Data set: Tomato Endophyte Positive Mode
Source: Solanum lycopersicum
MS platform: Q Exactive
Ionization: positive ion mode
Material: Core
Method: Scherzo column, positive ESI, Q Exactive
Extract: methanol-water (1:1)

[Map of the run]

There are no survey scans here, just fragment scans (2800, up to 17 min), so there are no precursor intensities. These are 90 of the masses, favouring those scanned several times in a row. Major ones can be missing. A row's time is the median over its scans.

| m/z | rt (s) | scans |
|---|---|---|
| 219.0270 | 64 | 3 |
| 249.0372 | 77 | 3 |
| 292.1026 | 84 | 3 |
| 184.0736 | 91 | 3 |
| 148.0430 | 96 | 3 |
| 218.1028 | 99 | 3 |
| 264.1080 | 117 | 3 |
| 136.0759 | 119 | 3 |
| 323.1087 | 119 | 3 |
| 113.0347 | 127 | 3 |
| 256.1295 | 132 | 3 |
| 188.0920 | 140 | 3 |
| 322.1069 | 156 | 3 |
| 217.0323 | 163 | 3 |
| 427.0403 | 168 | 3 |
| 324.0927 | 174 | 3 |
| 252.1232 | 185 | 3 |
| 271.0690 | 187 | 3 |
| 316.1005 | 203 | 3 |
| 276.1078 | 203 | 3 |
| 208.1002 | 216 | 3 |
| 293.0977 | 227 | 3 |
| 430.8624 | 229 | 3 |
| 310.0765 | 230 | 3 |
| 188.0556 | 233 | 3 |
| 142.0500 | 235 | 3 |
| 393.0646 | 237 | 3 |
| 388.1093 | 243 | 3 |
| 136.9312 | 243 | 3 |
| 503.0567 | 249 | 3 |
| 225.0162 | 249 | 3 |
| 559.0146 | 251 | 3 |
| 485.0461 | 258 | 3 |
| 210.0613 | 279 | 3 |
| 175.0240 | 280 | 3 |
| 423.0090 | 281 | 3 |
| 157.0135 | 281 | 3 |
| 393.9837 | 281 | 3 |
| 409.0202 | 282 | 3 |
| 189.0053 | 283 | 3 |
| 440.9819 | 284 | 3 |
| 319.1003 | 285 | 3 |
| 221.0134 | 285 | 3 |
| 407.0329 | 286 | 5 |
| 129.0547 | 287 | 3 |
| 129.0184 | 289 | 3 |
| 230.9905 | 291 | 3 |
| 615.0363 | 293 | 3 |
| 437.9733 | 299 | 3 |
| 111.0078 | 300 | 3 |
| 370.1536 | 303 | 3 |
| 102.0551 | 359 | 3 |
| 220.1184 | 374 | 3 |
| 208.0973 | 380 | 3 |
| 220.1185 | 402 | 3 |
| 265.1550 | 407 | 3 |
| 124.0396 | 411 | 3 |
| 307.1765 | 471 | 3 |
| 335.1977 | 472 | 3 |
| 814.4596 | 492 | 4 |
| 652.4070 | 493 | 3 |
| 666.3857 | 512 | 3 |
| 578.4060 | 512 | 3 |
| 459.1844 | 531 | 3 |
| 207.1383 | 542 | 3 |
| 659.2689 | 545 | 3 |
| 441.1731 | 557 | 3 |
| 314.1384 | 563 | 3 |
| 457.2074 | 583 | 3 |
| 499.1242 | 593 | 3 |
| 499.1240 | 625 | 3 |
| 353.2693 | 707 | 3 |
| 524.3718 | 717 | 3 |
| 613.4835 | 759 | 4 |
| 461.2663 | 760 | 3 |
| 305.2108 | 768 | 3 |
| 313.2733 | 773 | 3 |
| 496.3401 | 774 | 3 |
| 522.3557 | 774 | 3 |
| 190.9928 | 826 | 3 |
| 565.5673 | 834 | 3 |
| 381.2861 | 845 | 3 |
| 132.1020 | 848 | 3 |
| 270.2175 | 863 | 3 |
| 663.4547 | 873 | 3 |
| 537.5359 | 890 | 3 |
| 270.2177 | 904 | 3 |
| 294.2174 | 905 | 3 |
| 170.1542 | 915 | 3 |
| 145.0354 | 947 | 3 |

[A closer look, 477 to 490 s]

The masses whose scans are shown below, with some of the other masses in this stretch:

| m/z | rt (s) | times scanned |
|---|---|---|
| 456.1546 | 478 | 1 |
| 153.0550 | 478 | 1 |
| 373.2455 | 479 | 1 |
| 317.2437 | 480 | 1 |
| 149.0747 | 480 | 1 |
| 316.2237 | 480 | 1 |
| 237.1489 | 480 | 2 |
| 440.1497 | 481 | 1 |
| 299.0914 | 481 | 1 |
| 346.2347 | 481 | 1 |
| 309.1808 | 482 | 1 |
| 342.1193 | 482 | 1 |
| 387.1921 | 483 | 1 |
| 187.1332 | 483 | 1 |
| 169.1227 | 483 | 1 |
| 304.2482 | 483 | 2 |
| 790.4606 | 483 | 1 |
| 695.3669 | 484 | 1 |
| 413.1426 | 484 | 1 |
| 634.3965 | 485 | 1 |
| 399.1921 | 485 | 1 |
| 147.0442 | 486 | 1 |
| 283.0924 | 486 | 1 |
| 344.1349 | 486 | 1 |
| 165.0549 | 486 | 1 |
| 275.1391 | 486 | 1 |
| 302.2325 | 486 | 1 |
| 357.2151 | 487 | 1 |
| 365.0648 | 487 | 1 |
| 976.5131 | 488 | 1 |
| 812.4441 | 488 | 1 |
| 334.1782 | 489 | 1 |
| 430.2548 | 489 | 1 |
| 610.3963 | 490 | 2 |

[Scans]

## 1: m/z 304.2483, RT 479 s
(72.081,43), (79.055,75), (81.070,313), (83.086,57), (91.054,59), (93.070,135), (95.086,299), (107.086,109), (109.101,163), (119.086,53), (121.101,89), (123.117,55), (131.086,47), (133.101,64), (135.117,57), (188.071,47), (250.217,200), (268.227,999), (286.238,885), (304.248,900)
Ion C16H34NO4+, likely [M+H]+ of C16H33NO4; structure open.
Peak assignments: 72.081 C4H10N+; 79.055 C6H7+; 81.070 C6H9+; 83.086 C6H11+; 91.054 C7H7+; 93.070 C7H9+; 95.086 C7H11+; 107.086 C8H11+; 109.101 C8H13+; 119.086 C9H11+; 121.101 C9H13+; 123.117 C9H15+; 131.086 C10H11+; 133.101 C10H13+; 135.117 C10H15+; 250.217 C16H28NO+ loss of 3 H2O; 268.227 C16H30NO2+ loss of 2 H2O; 286.238 C16H32NO3+ loss of H2O; 304.248 C16H34NO4+ precursor

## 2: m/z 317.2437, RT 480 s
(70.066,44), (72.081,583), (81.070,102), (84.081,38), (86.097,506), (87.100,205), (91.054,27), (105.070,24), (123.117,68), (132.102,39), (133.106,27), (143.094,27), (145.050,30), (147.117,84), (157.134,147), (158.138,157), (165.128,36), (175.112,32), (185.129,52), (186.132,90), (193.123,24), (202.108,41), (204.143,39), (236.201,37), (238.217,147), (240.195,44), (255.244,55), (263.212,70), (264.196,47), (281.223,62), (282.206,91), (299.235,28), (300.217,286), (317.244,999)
Ion C16H33N2O4+, likely [M+H]+ of C16H32N2O4; structure open.
Peak assignments: 70.066 C4H8N+; 72.081 C4H10N+; 81.070 C6H9+; 84.081 C5H10N+; 86.097 C5H12N+; 91.054 C7H7+; 105.070 C8H9+; 123.117 C9H15+; 132.102 C6H14NO2+; 145.050 C6H9O4+; 147.117 C11H15+; 157.134 C8H17N2O+; 165.128 C11H17O+; 185.129 C9H17N2O2+; 202.108 C9H16NO4+; 236.201 C15H26NO+; 238.217 C15H28NO+ loss of CH5NO3; 240.195 C14H26NO2+ loss of C2H7NO2; 255.244 C15H31N2O+ loss of CH2O3; 263.212 C16H27N2O+ loss of 3 H2O; 264.196 C16H26NO2+ loss of 2 H2O + NH3; 281.223 C16H29N2O2+ loss of 2 H2O; 282.206 C16H28NO3+ loss of H2O + NH3; 300.217 C16H30NO4+ loss of NH3; 317.244 C16H33N2O4+ precursor

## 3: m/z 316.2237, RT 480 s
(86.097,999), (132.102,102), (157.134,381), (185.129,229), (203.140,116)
Ion C15H30N3O4+, likely [M+H]+ of C15H29N3O4; structure open.
Ranked candidates for C15H29N3O4 [M+H]+: Leu-Ala-Leu, CC(C)CC(N)C(=O)NC(C)C(=O)NC(CC(C)C)C(=O)O: 13%; other: 87%
Peak assignments: 86.097 C5H12N+; 132.102 C6H14NO2+; 157.134 C8H17N2O+; 185.129 C9H17N2O2+; 203.140 C9H19N2O3+

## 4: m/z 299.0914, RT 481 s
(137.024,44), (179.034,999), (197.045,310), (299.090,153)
Ion formula probably C17H15O5+.
Peak assignments: 137.024 C7H5O3+; 179.034 C9H7O4+; 197.045 C9H9O5+; 299.090 C17H15O5+ precursor

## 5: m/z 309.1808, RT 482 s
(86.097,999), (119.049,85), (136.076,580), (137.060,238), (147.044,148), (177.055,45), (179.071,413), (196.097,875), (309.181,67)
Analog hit: Ile-Tyr | CCC(C)C(N)C(=O)NC(Cc1ccc(O)cc1)C(=O)O | [M+H]+ | delta +14.0157 | +CH2. So [M+H]+ of C16H24N2O4. Most simply one more CH2 (methylated form or homolog), position undetermined. Treat the relationship as a lead only.
Peak assignments: 86.097 C5H12N+; 119.049 C8H7O+; 136.076 C8H10NO+; 137.060 C8H9O2+; 147.044 C9H7O2+; 179.071 C10H11O3+; 196.097 C10H14NO3+; 309.181 C16H25N2O4+ precursor

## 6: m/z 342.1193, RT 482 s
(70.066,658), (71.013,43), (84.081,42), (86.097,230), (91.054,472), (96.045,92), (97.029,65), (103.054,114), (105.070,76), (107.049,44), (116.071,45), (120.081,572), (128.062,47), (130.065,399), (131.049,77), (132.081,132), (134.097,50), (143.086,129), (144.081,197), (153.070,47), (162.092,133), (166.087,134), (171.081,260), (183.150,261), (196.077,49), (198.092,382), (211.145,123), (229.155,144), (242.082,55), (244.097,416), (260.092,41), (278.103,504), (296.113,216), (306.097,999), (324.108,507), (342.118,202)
Ion C15H20NO8+, likely [M+H]+ of C15H19NO8; structure open. Class: Carboxylic acids and derivatives.
Ranked candidates for C15H19NO8 [M+H]+: O=C(O)C(Cc1ccccc1)NCC(=O)C(O)C(O)C(O)C(=O)O: 13%; O=C(O)C(Cc1ccccc1)NC(=O)C1OC(O)C(O)C(O)C1O (in silico): 11%; other: 76%
Peak assignments: 70.066 C4H8N+; 71.013 C3H3O2+; 84.081 C5H10N+; 86.097 C5H12N+; 91.054 C7H7+; 96.045 C5H6NO+; 97.029 C5H5O2+; 103.054 C8H7+; 105.070 C8H9+; 107.049 C7H7O+; 116.071 C5H10NO2+; 120.081 C8H10N+; 130.065 C9H8N+; 131.049 C9H7O+; 132.081 C9H10N+; 134.097 C9H12N+; 143.086 C11H11+; 144.081 C10H10N+; 153.070 C12H9+; 162.092 C10H12NO+; 166.087 C9H12NO2+; 171.081 C12H11O+; 196.077 C13H10NO+; 198.092 C13H12NO+; 242.082 C14H12NO3+; 244.097 C14H14NO3+; 260.092 C14H14NO4+; 278.103 C14H16NO5+ loss of CH2O2 + H2O; 296.113 C14H18NO6+ loss of CH2O2; 306.097 C15H16NO6+ loss of 2 H2O; 324.108 C15H18NO7+ loss of H2O; 342.118 C15H20NO8+ precursor

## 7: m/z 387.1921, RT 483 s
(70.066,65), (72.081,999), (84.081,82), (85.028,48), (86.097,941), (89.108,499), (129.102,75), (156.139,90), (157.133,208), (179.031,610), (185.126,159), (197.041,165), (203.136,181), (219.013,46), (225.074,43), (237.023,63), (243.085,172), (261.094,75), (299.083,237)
Low-mass fragments fit 156.139 C9H18NO+, 129.102 C6H13N2O+, 89.108 C4H13N2+, 86.097 C5H12N+, 84.081 C5H10N+, 72.081 C4H10N+, 70.066 C4H8N+. Often a marker: 86.097 (leucine or isoleucine immonium); isomers are possible.

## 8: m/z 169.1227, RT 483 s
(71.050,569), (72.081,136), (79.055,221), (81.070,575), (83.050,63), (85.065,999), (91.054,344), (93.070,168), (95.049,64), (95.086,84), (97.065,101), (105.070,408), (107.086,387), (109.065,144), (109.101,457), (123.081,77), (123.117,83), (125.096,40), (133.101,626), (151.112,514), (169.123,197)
Ion formula C10H17O2+; adduct and structure open.
Peak assignments: 71.050 C4H7O+ loss of C6H10O; 79.055 C6H7+ loss of C4H10O2; 81.070 C6H9+ loss of C4H8O2; 83.050 C5H7O+ loss of C5H10O; 85.065 C5H9O+ loss of C5H8O; 91.054 C7H7+; 93.070 C7H9+ loss of C3H8O2; 95.049 C6H7O+ loss of C4H10O; 95.086 C7H11+ loss of C3H6O2; 97.065 C6H9O+ loss of C4H8O; 105.070 C8H9+; 107.086 C8H11+ loss of C2H6O2; 109.065 C7H9O+ loss of C3H8O; 109.101 C8H13+ loss of C2H4O2; 123.081 C8H11O+ loss of C2H6O; 123.117 C9H15+ loss of CH2O2; 125.096 C8H13O+ loss of C2H4O; 133.101 C10H13+ loss of 2 H2O; 151.112 C10H15O+ loss of H2O; 169.123 C10H17O2+ precursor

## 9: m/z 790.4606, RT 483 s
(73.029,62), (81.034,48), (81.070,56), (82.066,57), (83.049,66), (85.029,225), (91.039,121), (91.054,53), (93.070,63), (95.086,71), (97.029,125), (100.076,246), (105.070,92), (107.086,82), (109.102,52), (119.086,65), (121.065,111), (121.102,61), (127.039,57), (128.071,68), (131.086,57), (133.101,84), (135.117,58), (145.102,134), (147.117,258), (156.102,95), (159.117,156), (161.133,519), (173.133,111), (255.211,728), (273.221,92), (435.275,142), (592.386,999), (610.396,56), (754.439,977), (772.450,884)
Ion formula probably C39H68NO15+.
Peak assignments: 73.029 C3H5O2+; 81.034 C5H5O+; 81.070 C6H9+; 82.066 C5H8N+; 83.049 C5H7O+; 85.029 C4H5O2+; 91.039 C3H7O3+; 91.054 C7H7+; 93.070 C7H9+; 95.086 C7H11+; 97.029 C5H5O2+; 100.076 C5H10NO+; 105.070 C8H9+; 107.086 C8H11+; 109.102 C8H13+; 119.086 C9H11+; 121.065 C8H9O+; 121.102 C9H13+; 127.039 C6H7O3+; 128.071 C6H10NO2+; 131.086 C10H11+; 133.101 C10H13+; 135.117 C10H15+; 145.102 C11H13+; 147.117 C11H15+; 156.102 C8H14NO2+; 159.117 C12H15+; 161.133 C12H17+; 173.133 C13H17+; 255.211 C19H27+; 273.221 C19H29O+; 435.275 C25H39O6+; 592.386 C33H54NO8+; 610.396 C33H56NO9+; 754.439 C39H64NO13+ loss of 2 H2O; 772.450 C39H66NO14+ loss of H2O

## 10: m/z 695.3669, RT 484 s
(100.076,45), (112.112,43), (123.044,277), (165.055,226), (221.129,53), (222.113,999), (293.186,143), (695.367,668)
Ion formula C37H51N4O9+; adduct and structure open. Class: Phenols.
Peak assignments: 100.076 C5H10NO+; 112.112 C7H14N+; 123.044 C7H7O2+; 165.055 C9H9O3+; 221.129 C12H17N2O2+; 222.113 C12H16NO3+; 293.186 C16H25N2O3+; 695.367 C37H51N4O9+ precursor

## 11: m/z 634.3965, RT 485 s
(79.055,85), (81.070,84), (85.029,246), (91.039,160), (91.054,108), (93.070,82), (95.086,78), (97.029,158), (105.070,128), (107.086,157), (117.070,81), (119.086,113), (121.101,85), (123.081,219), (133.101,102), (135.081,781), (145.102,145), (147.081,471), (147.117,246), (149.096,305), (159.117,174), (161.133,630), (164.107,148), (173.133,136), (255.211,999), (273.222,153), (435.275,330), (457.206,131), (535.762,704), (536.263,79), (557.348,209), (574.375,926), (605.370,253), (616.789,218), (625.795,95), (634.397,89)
Ion formula probably C35H56NO9+.
Peak assignments: 79.055 C6H7+; 81.070 C6H9+; 85.029 C4H5O2+; 91.039 C3H7O3+; 91.054 C7H7+; 93.070 C7H9+; 95.086 C7H11+; 97.029 C5H5O2+; 105.070 C8H9+; 107.086 C8H11+; 117.070 C9H9+; 119.086 C9H11+; 121.101 C9H13+; 123.081 C8H11O+; 133.101 C10H13+; 135.081 C9H11O+; 145.102 C11H13+; 147.081 C10H11O+; 147.117 C11H15+; 149.096 C10H13O+; 159.117 C12H15+; 161.133 C12H17+; 164.107 C10H14NO+; 173.133 C13H17+; 255.211 C19H27+; 273.222 C19H29O+; 435.275 C25H39O6+; 557.348 C33H49O7+ loss of C2H7NO2; 574.375 C33H52NO7+ loss of C2H4O2; 605.370 C34H53O9+ loss of CH3N; 634.397 C35H56NO9+ precursor

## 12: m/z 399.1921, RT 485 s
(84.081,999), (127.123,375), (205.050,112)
Ion C22H27N2O5+, likely [M+H]+ of C22H26N2O5; structure open.
Ranked candidates for C22H26N2O5 [M+H]+: CN1CCN(CCOc2cc(O)c3c(c2)OC(c2ccc(O)cc2)CC3=O)CC1 (in silico): 16%; other: 84%
Peak assignments: 84.081 C5H10N+; 127.123 C7H15N2+; 205.050 C11H9O4+

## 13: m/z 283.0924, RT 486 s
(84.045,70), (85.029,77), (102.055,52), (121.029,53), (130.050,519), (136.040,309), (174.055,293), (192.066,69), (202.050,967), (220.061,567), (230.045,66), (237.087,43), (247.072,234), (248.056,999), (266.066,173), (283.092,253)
Ion formula C12H15N2O6+; adduct and structure open. Class: Carboxylic acids and derivatives.
Peak assignments: 84.045 C4H6NO+; 85.029 C4H5O2+; 102.055 C4H8NO2+; 121.029 C7H5O2+; 130.050 C5H8NO3+; 136.040 C7H6NO2+; 174.055 C10H8NO2+; 192.066 C10H10NO3+ loss of C2H5NO3; 202.050 C11H8NO3+; 220.061 C11H10NO4+ loss of CH5NO2; 230.045 C12H8NO4+ loss of 2 H2O + NH3; 237.087 C11H13N2O4+ loss of CH2O2; 247.072 C12H11N2O4+ loss of 2 H2O; 248.056 C12H10NO5+ loss of H2O + NH3; 266.066 C12H12NO6+ loss of NH3; 283.092 C12H15N2O6+ precursor

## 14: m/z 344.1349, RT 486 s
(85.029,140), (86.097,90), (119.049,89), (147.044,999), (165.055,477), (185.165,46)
Ion formula C15H22NO8+; adduct and structure open. Class: Organooxygen compounds.
Peak assignments: 85.029 C4H5O2+; 119.049 C8H7O+; 147.044 C9H7O2+; 165.055 C9H9O3+

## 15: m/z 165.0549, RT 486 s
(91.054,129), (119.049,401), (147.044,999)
Ion formula C9H9O3+; adduct and structure open.
Peak assignments: 91.054 C7H7+ loss of C2H2O3; 119.049 C8H7O+ loss of CH2O2; 147.044 C9H7O2+ loss of H2O

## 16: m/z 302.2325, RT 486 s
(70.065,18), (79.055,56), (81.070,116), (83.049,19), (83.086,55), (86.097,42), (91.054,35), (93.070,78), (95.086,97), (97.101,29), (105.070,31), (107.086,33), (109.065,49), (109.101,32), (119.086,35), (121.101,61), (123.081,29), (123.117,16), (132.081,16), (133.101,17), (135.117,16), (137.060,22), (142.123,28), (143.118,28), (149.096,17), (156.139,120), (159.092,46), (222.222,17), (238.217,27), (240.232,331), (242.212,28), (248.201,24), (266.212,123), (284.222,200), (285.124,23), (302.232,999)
Ion formula probably C16H32NO4+. A better scan would help confirm this.
Peak assignments: 70.065 C4H8N+; 79.055 C6H7+; 81.070 C6H9+; 83.049 C5H7O+; 83.086 C6H11+; 86.097 C5H12N+; 91.054 C7H7+; 93.070 C7H9+; 95.086 C7H11+; 97.101 C7H13+; 105.070 C8H9+; 107.086 C8H11+; 109.065 C7H9O+; 109.101 C8H13+; 119.086 C9H11+; 121.101 C9H13+; 123.081 C8H11O+; 123.117 C9H15+; 132.081 C9H10N+; 133.101 C10H13+; 135.117 C10H15+; 137.060 C8H9O2+; 142.123 C8H16NO+; 149.096 C10H13O+; 156.139 C9H18NO+; 222.222 C15H28N+ loss of CH4O4; 238.217 C15H28NO+ loss of CH2O2 + H2O; 240.232 C15H30NO+ loss of CH2O3; 242.212 C14H28NO2+ loss of C2H4O2; 248.201 C16H26NO+ loss of 3 H2O; 266.212 C16H28NO2+ loss of 2 H2O; 284.222 C16H30NO3+ loss of H2O; 302.232 C16H32NO4+ precursor

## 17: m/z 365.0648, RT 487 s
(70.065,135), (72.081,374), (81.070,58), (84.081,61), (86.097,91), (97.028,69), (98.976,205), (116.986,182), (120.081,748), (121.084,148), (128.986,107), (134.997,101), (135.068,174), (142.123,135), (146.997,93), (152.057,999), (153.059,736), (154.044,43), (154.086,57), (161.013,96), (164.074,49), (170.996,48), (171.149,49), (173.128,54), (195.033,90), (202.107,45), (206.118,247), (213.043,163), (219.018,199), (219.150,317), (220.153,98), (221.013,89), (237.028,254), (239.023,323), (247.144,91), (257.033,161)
Likely calcium adduct ion: CaC14H17N2O7+.

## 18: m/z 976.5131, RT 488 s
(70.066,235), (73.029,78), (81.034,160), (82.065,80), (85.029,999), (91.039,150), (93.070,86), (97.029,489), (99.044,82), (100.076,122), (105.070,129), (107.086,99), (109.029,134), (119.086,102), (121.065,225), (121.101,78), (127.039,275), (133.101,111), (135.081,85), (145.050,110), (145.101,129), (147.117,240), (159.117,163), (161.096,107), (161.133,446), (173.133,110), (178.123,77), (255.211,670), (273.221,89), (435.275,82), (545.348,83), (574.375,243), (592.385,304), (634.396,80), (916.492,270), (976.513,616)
Ion C47H78NO20+, likely [M+H]+ of C47H77NO20; structure open. Class: Steroids and steroid derivatives.
Peak assignments: 70.066 C4H8N+; 73.029 C3H5O2+; 81.034 C5H5O+; 82.065 C5H8N+; 85.029 C4H5O2+; 91.039 C3H7O3+; 93.070 C7H9+; 97.029 C5H5O2+; 99.044 C5H7O2+; 100.076 C5H10NO+; 105.070 C8H9+; 107.086 C8H11+; 109.029 C6H5O2+; 119.086 C9H11+; 121.065 C8H9O+; 121.101 C9H13+; 127.039 C6H7O3+; 133.101 C10H13+; 135.081 C9H11O+; 145.050 C6H9O4+; 145.101 C11H13+; 147.117 C11H15+; 159.117 C12H15+; 161.096 C11H13O+; 161.133 C12H17+; 173.133 C13H17+; 178.123 C11H16NO+; 255.211 C19H27+; 273.221 C19H29O+; 435.275 C25H39O6+; 545.348 C32H49O7+; 574.375 C33H52NO7+; 592.385 C33H54NO8+; 634.396 C35H56NO9+; 916.492 C45H74NO18+ loss of C2H4O2; 976.513 C47H78NO20+ precursor

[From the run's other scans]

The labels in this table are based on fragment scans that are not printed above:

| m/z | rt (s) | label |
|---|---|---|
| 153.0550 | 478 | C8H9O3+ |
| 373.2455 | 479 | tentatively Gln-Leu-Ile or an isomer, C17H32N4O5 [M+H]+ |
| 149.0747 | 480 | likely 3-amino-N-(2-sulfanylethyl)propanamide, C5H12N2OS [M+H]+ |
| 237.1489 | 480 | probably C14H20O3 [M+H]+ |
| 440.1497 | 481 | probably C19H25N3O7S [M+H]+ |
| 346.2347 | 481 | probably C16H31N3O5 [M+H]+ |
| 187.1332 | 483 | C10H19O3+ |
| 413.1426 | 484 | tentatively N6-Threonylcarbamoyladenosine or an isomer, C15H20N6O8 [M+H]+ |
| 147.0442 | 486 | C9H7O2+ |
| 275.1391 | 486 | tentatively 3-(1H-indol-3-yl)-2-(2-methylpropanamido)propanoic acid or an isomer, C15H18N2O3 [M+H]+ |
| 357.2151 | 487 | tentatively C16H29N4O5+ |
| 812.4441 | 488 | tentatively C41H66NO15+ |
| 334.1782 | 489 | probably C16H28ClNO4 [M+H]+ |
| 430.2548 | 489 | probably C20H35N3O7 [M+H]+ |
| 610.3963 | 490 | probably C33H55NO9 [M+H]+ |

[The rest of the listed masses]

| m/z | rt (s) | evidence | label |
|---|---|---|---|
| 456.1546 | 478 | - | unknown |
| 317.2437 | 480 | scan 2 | probably C16H32N2O4 [M+H]+ |
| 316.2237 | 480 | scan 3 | probably C15H29N3O4 [M+H]+ |
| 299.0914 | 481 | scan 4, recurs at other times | tentatively C17H15O5+ (perhaps background, or a peak's tail) |
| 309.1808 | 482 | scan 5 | probably C16H24N2O4 [M+H]+ |
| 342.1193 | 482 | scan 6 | probably C15H19NO8 [M+H]+ |
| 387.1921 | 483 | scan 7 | unknown |
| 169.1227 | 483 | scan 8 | C10H17O2+ |
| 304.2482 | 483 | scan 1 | probably C16H33NO4 [M+H]+ |
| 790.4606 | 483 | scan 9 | tentatively C39H68NO15+ |
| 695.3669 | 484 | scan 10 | C37H51N4O9+ |
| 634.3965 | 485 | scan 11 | tentatively C35H56NO9+ |
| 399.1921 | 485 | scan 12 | probably C22H26N2O5 [M+H]+ |
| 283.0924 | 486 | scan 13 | C12H15N2O6+ |
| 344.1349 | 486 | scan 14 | C15H22NO8+ |
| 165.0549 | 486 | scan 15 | C9H9O3+ |
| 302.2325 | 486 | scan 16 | tentatively C16H32NO4+ |
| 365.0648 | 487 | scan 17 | probably a calcium adduct ion |
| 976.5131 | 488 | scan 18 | probably C47H77NO20 [M+H]+ |